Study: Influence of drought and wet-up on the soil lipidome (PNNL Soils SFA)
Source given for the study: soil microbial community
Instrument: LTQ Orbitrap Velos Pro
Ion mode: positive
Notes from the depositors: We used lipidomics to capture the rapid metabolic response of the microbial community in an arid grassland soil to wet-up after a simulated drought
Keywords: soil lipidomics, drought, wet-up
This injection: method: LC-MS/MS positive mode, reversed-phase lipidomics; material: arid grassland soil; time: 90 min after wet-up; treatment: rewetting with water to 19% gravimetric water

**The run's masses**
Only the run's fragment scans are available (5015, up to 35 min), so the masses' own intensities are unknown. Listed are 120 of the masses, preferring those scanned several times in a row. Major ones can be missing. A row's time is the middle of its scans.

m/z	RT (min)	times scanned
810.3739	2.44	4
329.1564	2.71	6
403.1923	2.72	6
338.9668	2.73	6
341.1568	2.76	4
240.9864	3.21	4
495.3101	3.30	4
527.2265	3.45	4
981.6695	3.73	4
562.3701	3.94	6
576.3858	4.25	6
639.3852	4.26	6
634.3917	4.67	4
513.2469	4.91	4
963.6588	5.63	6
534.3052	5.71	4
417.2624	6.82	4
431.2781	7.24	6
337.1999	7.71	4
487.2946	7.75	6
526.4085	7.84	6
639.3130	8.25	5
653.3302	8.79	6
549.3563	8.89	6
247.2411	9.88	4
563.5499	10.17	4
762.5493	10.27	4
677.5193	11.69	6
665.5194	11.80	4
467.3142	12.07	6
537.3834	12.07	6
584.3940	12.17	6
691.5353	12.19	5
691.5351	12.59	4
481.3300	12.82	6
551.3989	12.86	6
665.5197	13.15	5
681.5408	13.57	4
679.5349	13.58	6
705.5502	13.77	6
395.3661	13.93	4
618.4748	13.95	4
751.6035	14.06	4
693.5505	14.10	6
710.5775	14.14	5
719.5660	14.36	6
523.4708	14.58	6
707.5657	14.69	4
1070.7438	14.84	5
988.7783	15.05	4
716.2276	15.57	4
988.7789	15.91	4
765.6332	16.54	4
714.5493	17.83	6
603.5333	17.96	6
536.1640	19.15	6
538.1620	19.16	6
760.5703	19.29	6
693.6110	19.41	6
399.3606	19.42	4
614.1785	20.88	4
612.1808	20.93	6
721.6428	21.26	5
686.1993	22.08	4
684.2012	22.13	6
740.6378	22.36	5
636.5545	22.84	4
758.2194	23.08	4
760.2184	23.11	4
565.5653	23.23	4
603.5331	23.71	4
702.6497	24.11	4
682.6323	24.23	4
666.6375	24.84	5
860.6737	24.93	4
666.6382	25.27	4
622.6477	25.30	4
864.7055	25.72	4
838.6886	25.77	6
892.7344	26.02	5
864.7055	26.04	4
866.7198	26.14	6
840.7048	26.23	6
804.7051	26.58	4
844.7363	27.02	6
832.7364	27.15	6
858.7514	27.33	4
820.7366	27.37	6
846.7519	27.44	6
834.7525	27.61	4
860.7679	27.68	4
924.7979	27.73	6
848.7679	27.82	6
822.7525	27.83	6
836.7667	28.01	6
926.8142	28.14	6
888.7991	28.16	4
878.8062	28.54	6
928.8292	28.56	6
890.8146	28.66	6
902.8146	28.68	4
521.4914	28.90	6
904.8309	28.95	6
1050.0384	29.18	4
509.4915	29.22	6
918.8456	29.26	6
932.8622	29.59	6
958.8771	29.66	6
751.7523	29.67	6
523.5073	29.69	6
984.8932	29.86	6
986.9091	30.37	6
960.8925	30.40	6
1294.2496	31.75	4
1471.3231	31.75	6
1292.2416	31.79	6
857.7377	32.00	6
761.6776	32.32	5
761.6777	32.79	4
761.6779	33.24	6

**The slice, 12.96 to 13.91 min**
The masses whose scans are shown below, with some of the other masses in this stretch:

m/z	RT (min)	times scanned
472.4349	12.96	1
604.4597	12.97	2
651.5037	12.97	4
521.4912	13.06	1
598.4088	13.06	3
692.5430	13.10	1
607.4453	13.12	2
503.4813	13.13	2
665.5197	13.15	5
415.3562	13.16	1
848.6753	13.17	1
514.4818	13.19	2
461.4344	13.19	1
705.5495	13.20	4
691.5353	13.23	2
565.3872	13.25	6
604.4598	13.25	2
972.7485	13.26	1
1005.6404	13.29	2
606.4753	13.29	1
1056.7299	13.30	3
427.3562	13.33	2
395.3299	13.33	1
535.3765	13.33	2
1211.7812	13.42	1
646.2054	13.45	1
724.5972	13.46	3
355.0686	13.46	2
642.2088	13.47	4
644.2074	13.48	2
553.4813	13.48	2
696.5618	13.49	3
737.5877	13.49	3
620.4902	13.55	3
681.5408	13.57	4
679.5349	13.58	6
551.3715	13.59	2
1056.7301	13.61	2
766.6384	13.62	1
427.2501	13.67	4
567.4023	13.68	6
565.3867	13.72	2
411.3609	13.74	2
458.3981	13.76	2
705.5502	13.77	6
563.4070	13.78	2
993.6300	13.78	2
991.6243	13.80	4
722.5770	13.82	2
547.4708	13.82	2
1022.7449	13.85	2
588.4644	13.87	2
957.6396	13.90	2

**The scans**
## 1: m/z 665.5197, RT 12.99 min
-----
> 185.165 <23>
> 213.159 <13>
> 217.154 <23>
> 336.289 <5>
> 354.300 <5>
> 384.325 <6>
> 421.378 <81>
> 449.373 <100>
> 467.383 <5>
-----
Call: Best ion formula, uncertain: C37H69N4O6+.
Peaks:
- 185.165 C10H21N2O+
- 213.159 C11H21N2O2+
- 217.154 C10H21N2O3+
- 336.289 C21H38NO2+
- 354.300 C21H40NO3+
- 384.325 C26H42NO+
- 421.378 C26H49N2O2+
- 449.373 C27H49N2O3+
- 467.383 C27H51N2O4+

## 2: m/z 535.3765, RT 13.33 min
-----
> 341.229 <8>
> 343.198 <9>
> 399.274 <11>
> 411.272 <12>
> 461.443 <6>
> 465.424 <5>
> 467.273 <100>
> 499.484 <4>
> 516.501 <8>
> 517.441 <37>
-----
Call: Best ion formula, uncertain: C35H51O4+. A better scan would help confirm this. Some main peaks are unassigned, so the spectrum may be mixed.

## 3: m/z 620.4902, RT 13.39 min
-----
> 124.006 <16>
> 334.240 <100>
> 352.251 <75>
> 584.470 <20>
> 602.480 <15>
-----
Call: [M+H]+ of C34H69NO6S; a weak lead is Sulfobacin A, CC(C)CCCCCCCCCCCC(O)CC(=O)NC(CS(=O)(=O)O)C(O)CCCCCCCCCCCC(C)C or something close to it. Likely class: Fatty Acyls.
Peaks:
- 124.006 C2H6NO3S+
- 334.240 C17H36NO3S+
- 352.251 C17H38NO4S+
- 584.470 C34H66NO4S+
- 602.480 C34H68NO5S+

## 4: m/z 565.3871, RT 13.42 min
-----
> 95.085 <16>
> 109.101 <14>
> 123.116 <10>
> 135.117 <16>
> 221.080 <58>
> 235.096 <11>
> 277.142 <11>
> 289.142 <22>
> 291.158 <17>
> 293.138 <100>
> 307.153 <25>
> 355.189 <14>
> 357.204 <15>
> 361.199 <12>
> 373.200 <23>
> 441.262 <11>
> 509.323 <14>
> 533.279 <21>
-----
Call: Ion C36H53O5+, likely [M+H]+ of C36H52O5; structure open. Likely class: Prenol lipids.
Peaks:
- 95.085 C7H11+
- 109.101 C8H13+
- 123.116 C9H15+
- 135.117 C10H15+
- 221.080 C12H13O4+
- 235.096 C13H15O4+
- 277.142 C16H21O4+
- 289.142 C17H21O4+
- 291.158 C17H23O4+
- 293.138 C16H21O5+
- 307.153 C17H23O5+
- 355.189 C22H27O4+
- 357.204 C22H29O4+
- 361.199 C21H29O5+
- 373.200 C22H29O5+
- 441.262 C27H37O5+
- 509.323 C32H45O5+
Candidates for C36H52O5 [M+H]+, with the chance of each:
- CCC(C)C(=O)C12C(=O)C3=C(OC(C)(C)C4OC34)C(CC=C(C)C)(CC(CC=C(C)C)C1(C)CCC=C(C)C)C2=O (in silico), p=0.10
- CCC(C)C(=O)C12C(=O)C3(CC=C(C)CCC=C(C)C)CC(C(C4OC4(C)C)C(CC=C(C)C)(C3=O)C1=O)C2(C)C, p=0.04
- none of these, p=0.86

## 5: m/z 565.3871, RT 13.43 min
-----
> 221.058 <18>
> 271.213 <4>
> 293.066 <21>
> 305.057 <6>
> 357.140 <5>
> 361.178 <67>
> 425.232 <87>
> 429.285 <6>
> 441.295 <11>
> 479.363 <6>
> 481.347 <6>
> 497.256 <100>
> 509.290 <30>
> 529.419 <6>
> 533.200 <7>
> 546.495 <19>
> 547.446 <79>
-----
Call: Best ion formula, uncertain: C36H53O5+. A better scan would help confirm this. Some main peaks are unassigned, so the spectrum may be mixed.

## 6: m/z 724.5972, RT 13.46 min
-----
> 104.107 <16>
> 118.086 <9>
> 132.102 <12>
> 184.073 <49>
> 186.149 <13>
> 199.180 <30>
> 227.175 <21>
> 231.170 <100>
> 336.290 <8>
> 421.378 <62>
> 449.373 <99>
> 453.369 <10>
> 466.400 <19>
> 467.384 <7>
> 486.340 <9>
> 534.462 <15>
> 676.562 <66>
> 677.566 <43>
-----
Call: Fragments with one fitting formula: 132.102 C6H14NO2+, 118.086 C5H12NO2+, 104.107 C5H14NO+.

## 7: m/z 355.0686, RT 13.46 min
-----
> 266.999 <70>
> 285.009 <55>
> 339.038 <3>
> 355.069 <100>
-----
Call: Reads as siloxane background ion.

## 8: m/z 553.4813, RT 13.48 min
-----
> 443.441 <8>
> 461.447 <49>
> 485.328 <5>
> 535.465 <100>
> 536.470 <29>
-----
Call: Best ion formula, uncertain: C34H65O5+.

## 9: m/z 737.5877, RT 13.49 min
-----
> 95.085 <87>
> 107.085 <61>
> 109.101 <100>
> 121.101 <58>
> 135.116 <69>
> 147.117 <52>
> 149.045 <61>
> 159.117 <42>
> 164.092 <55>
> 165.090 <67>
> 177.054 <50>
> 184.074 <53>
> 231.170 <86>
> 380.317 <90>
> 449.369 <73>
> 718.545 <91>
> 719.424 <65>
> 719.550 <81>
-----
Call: Fragments with one fitting formula: 164.092 C7H10N5+, 159.117 C12H15+, 147.117 C11H15+, 135.116 C10H15+, 121.101 C9H13+, 109.101 C8H13+, 107.085 C8H11+, 95.085 C7H11+.

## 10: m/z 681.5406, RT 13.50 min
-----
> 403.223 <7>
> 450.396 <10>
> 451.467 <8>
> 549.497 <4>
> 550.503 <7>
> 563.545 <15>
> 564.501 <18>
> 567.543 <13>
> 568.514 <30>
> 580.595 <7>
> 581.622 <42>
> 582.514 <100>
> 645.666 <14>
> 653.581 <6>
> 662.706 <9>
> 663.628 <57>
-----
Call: Reads as inorganic or metal-containing ion.

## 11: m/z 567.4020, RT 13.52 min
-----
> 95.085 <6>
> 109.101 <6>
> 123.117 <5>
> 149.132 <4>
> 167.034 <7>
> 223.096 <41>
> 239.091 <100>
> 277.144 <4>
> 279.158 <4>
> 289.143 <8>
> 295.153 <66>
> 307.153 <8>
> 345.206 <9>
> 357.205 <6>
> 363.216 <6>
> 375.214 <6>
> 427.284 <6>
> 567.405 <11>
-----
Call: [M+H]+ of C36H54O5; a weak lead is Furoadhyperforin B, CCC(C)C(=O)C12C(=O)C3=C(OC(C(C)(C)O)C3)C(CC=C(C)C)(CC(CC=C(C)C)C1(C)CCC=C(C)C)C2=O or something close to it. Likely class: Prenol lipids.
Peaks:
- 95.085 C7H11+
- 109.101 C8H13+
- 123.117 C9H15+
- 149.132 C11H17+
- 167.034 C8H7O4+
- 223.096 C12H15O4+
- 239.091 C12H15O5+
- 277.144 C16H21O4+
- 279.158 C16H23O4+
- 289.143 C17H21O4+
- 295.153 C16H23O5+
- 307.153 C17H23O5+
- 345.206 C21H29O4+
- 357.205 C22H29O4+
- 363.216 C21H31O5+
- 375.214 C22H31O5+
- 427.284 C27H39O4+
- 567.405 C36H55O5+ (precursor)

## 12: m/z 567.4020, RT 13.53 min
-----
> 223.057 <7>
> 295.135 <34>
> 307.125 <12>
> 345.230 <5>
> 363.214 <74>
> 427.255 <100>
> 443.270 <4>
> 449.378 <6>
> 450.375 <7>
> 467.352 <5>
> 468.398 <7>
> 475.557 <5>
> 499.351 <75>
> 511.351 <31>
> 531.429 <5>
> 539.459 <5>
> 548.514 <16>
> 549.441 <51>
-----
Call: The ion is C36H55O5+. A better scan would help confirm this. Some main peaks are unassigned, so the spectrum may be mixed.

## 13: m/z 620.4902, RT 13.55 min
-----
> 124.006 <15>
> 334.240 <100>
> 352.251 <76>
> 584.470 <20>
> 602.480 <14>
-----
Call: [M+H]+ of C34H69NO6S; a weak lead is Sulfobacin A, CC(C)CCCCCCCCCCCC(O)CC(=O)NC(CS(=O)(=O)O)C(O)CCCCCCCCCCCC(C)C or something close to it. Likely class: Fatty Acyls.
Peaks:
- 124.006 C2H6NO3S+
- 334.240 C17H36NO3S+
- 352.251 C17H38NO4S+
- 584.470 C34H66NO4S+
- 602.480 C34H68NO5S+

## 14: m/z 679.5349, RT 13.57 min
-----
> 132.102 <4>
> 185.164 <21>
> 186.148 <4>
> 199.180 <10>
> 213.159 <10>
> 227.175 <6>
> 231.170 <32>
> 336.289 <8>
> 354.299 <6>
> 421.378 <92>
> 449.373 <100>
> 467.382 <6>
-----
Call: Candidate ion formulas, none certain: C36H76N2O7P+ 0.12.

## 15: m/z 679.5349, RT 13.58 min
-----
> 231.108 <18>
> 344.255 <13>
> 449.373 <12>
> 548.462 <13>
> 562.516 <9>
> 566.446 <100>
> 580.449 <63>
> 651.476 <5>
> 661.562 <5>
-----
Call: Candidate ion formulas, none certain: C36H76N2O7P+ 0.15.

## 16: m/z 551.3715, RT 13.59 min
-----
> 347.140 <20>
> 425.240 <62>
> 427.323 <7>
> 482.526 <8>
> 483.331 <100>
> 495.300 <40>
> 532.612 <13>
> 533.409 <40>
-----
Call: Best ion formula, uncertain: C35H51O5+. A better scan would help confirm this. Some main peaks are unassigned, so the spectrum may be mixed.

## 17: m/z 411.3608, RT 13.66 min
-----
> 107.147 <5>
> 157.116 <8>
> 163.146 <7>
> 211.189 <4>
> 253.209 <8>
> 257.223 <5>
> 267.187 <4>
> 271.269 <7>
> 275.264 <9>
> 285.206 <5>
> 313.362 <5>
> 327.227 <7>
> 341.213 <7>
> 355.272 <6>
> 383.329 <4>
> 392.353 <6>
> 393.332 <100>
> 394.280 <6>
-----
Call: Best ion formula, uncertain: C29H47O+. A better scan would help confirm this.

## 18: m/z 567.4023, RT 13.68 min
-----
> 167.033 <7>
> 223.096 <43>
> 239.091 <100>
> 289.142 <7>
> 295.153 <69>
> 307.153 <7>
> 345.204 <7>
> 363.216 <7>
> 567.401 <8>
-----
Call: [M+H]+ of C36H54O5; a weak lead is Furoadhyperforin B, CCC(C)C(=O)C12C(=O)C3=C(OC(C(C)(C)O)C3)C(CC=C(C)C)(CC(CC=C(C)C)C1(C)CCC=C(C)C)C2=O or something close to it. Likely class: Prenol lipids.
Peaks:
- 167.033 C8H7O4+
- 223.096 C12H15O4+
- 239.091 C12H15O5+
- 289.142 C17H21O4+
- 295.153 C16H23O5+
- 307.153 C17H23O5+
- 345.204 C21H29O4+
- 363.216 C21H31O5+
- 567.401 C36H55O5+ (precursor)

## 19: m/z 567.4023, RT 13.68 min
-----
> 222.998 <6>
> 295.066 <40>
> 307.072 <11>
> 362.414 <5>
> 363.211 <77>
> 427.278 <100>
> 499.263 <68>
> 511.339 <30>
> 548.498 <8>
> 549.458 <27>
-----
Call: The ion is C36H55O5+. A better scan would help confirm this. Some main peaks are unassigned, so the spectrum may be mixed.

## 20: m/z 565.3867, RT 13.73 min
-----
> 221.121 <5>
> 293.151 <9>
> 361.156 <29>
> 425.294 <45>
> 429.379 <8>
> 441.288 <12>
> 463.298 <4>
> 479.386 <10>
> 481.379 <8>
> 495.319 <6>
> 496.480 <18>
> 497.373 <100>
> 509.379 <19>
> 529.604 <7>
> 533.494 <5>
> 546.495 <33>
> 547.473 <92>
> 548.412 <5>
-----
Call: The ion is C36H53O5+. A better scan would help confirm this. Some main peaks are unassigned, so the spectrum may be mixed.

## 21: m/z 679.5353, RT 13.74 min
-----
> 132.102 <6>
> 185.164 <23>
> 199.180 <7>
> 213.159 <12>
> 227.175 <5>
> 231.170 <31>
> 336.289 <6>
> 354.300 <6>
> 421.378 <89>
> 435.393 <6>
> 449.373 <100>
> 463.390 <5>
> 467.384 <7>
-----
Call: Candidate ion formulas, none certain: C36H76N2O7P+ 0.51. If right, neutral C36H75N2O7P, [M+H]+. If C36H76N2O7P+: fragments: 467.384 C25H56O5P+, 463.390 C26H56O4P+, 449.373 C25H54O4P+, 435.393 C25H56O3P+, 421.378 C24H54O3P+, 354.300 C21H40NO3+, 336.289 C21H38NO2+, 231.170 C11H23N2O3+, 227.175 C12H23N2O2+, 213.159 C11H21N2O2+, 199.180 C11H23N2O+, 185.164 C10H21N2O+, 132.102 C6H14NO2+.

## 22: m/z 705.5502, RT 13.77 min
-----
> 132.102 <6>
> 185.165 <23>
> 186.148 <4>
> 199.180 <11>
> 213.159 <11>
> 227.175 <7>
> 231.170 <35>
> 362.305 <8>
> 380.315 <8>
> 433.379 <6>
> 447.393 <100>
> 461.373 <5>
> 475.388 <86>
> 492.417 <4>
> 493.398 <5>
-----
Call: Fragments with one fitting formula: 132.102 C6H14NO2+. Candidate ion formulas, none certain: C40H73N4O6+ 0.15; C38H78N2O7P+ 0.13.

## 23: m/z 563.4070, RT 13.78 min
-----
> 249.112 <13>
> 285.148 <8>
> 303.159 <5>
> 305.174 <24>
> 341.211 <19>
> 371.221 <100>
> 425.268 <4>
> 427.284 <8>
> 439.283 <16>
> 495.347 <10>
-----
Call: Candidate ion formulas, none certain: C37H55O4+ 0.78. If C37H55O4+: fragment formulas: 495.347 C32H47O4+, 439.283 C28H39O4+, 427.284 C27H39O4+, 425.268 C27H37O4+, 371.221 C23H31O4+, 341.211 C22H29O3+, 305.174 C18H25O4+, 303.159 C18H23O4+, 285.148 C18H21O3+, 249.112 C14H17O4+.

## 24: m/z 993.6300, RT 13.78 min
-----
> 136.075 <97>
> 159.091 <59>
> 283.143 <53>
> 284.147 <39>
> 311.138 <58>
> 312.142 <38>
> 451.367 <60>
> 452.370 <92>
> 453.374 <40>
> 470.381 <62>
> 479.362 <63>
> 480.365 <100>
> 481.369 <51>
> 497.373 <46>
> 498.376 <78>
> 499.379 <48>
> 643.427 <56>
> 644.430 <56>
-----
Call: Fragments with one fitting formula: 159.091 C10H11N2+, 136.075 C8H10NO+.

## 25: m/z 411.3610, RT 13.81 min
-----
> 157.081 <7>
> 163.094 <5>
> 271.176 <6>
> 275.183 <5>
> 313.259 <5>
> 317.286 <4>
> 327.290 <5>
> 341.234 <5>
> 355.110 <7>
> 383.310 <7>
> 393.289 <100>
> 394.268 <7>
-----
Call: Best ion formula, uncertain: C29H47O+. A better scan would help confirm this. Some main peaks are unassigned, so the spectrum may be mixed.

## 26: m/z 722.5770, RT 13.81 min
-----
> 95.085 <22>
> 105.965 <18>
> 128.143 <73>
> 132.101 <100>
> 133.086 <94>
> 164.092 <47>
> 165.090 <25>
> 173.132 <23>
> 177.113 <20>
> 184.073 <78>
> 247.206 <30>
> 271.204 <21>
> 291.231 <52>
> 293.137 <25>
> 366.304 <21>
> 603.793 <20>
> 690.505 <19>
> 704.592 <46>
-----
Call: Fragments with one fitting formula: 173.132 C13H17+, 133.086 C6H13O3+, 132.101 C6H14NO2+, 128.143 C8H18N+, 95.085 C7H11+.

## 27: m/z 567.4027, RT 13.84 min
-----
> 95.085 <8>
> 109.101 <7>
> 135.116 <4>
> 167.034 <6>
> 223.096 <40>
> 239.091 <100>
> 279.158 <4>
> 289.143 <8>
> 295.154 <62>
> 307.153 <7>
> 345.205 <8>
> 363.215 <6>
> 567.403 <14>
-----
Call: [M+H]+ of C36H54O5; a weak lead is Furoadhyperforin B, CCC(C)C(=O)C12C(=O)C3=C(OC(C(C)(C)O)C3)C(CC=C(C)C)(CC(CC=C(C)C)C1(C)CCC=C(C)C)C2=O or something close to it. Likely class: Prenol lipids.
Peaks:
- 95.085 C7H11+
- 109.101 C8H13+
- 135.116 C10H15+
- 167.034 C8H7O4+
- 223.096 C12H15O4+
- 239.091 C12H15O5+
- 279.158 C16H23O4+
- 289.143 C17H21O4+
- 295.154 C16H23O5+
- 307.153 C17H23O5+
- 345.205 C21H29O4+
- 363.215 C21H31O5+
- 567.403 C36H55O5+ (precursor)

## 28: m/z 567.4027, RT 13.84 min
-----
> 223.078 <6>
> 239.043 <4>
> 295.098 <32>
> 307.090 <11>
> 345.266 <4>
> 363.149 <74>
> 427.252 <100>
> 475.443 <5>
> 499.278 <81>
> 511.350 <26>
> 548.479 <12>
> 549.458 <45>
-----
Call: The ion is C36H55O5+. A better scan would help confirm this. Some main peaks are unassigned, so the spectrum may be mixed.

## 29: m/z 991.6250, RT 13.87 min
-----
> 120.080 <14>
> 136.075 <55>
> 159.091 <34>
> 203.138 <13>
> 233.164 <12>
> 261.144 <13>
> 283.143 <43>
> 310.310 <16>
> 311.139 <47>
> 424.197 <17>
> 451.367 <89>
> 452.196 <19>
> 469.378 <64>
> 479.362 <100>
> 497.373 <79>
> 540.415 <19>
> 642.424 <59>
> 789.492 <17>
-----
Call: Fragments with one fitting formula: 159.091 C10H11N2+, 136.075 C8H10NO+, 120.080 C8H10N+.

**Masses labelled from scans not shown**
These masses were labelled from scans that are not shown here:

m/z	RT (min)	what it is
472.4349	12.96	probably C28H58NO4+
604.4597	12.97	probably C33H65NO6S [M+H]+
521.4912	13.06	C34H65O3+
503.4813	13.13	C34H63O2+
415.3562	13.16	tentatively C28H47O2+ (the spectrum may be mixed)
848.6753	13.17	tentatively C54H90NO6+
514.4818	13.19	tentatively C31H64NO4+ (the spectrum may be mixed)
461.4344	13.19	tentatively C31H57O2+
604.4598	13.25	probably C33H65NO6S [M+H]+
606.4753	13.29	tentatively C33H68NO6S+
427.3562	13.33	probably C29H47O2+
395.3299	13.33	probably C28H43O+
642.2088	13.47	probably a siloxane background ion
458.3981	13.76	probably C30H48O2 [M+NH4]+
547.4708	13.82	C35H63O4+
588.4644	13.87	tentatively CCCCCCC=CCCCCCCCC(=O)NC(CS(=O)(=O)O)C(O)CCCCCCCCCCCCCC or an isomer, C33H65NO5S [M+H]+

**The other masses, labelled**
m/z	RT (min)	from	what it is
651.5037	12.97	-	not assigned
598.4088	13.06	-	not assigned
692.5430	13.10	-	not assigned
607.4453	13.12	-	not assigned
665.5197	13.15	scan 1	tentatively C37H69N4O6+
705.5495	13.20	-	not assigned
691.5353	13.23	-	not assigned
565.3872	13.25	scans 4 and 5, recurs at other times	probably C36H52O5 [M+H]+ (perhaps background, or a peak's tail)
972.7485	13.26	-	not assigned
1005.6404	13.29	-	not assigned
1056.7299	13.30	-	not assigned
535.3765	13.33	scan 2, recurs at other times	tentatively C35H51O4+ (the spectrum may be mixed) (perhaps background, or a peak's tail)
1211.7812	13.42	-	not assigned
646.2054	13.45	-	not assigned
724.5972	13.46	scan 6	not assigned
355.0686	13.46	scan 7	probably a siloxane background ion
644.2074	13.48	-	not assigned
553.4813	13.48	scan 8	tentatively C34H65O5+
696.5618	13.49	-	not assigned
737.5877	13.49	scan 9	not assigned
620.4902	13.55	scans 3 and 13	tentatively Sulfobacin A or an isomer, C34H69NO6S [M+H]+
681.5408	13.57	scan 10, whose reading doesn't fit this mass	not assigned
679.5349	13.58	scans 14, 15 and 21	not assigned
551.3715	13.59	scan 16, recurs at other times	tentatively C35H51O5+ (the spectrum may be mixed) (perhaps background, or a peak's tail)
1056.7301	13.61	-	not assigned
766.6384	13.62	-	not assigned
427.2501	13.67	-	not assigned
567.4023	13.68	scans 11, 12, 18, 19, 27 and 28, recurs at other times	tentatively Furoadhyperforin B or an isomer, C36H54O5 [M+H]+ (perhaps background, or a peak's tail)
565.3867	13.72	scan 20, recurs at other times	probably C36H53O5+ (the spectrum may be mixed) (perhaps background, or a peak's tail)
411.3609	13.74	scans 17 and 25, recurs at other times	tentatively C29H47O+ (perhaps background, or a peak's tail)
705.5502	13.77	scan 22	not assigned
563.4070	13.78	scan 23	not assigned
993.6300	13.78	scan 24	not assigned
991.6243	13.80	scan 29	not assigned
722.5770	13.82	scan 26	not assigned
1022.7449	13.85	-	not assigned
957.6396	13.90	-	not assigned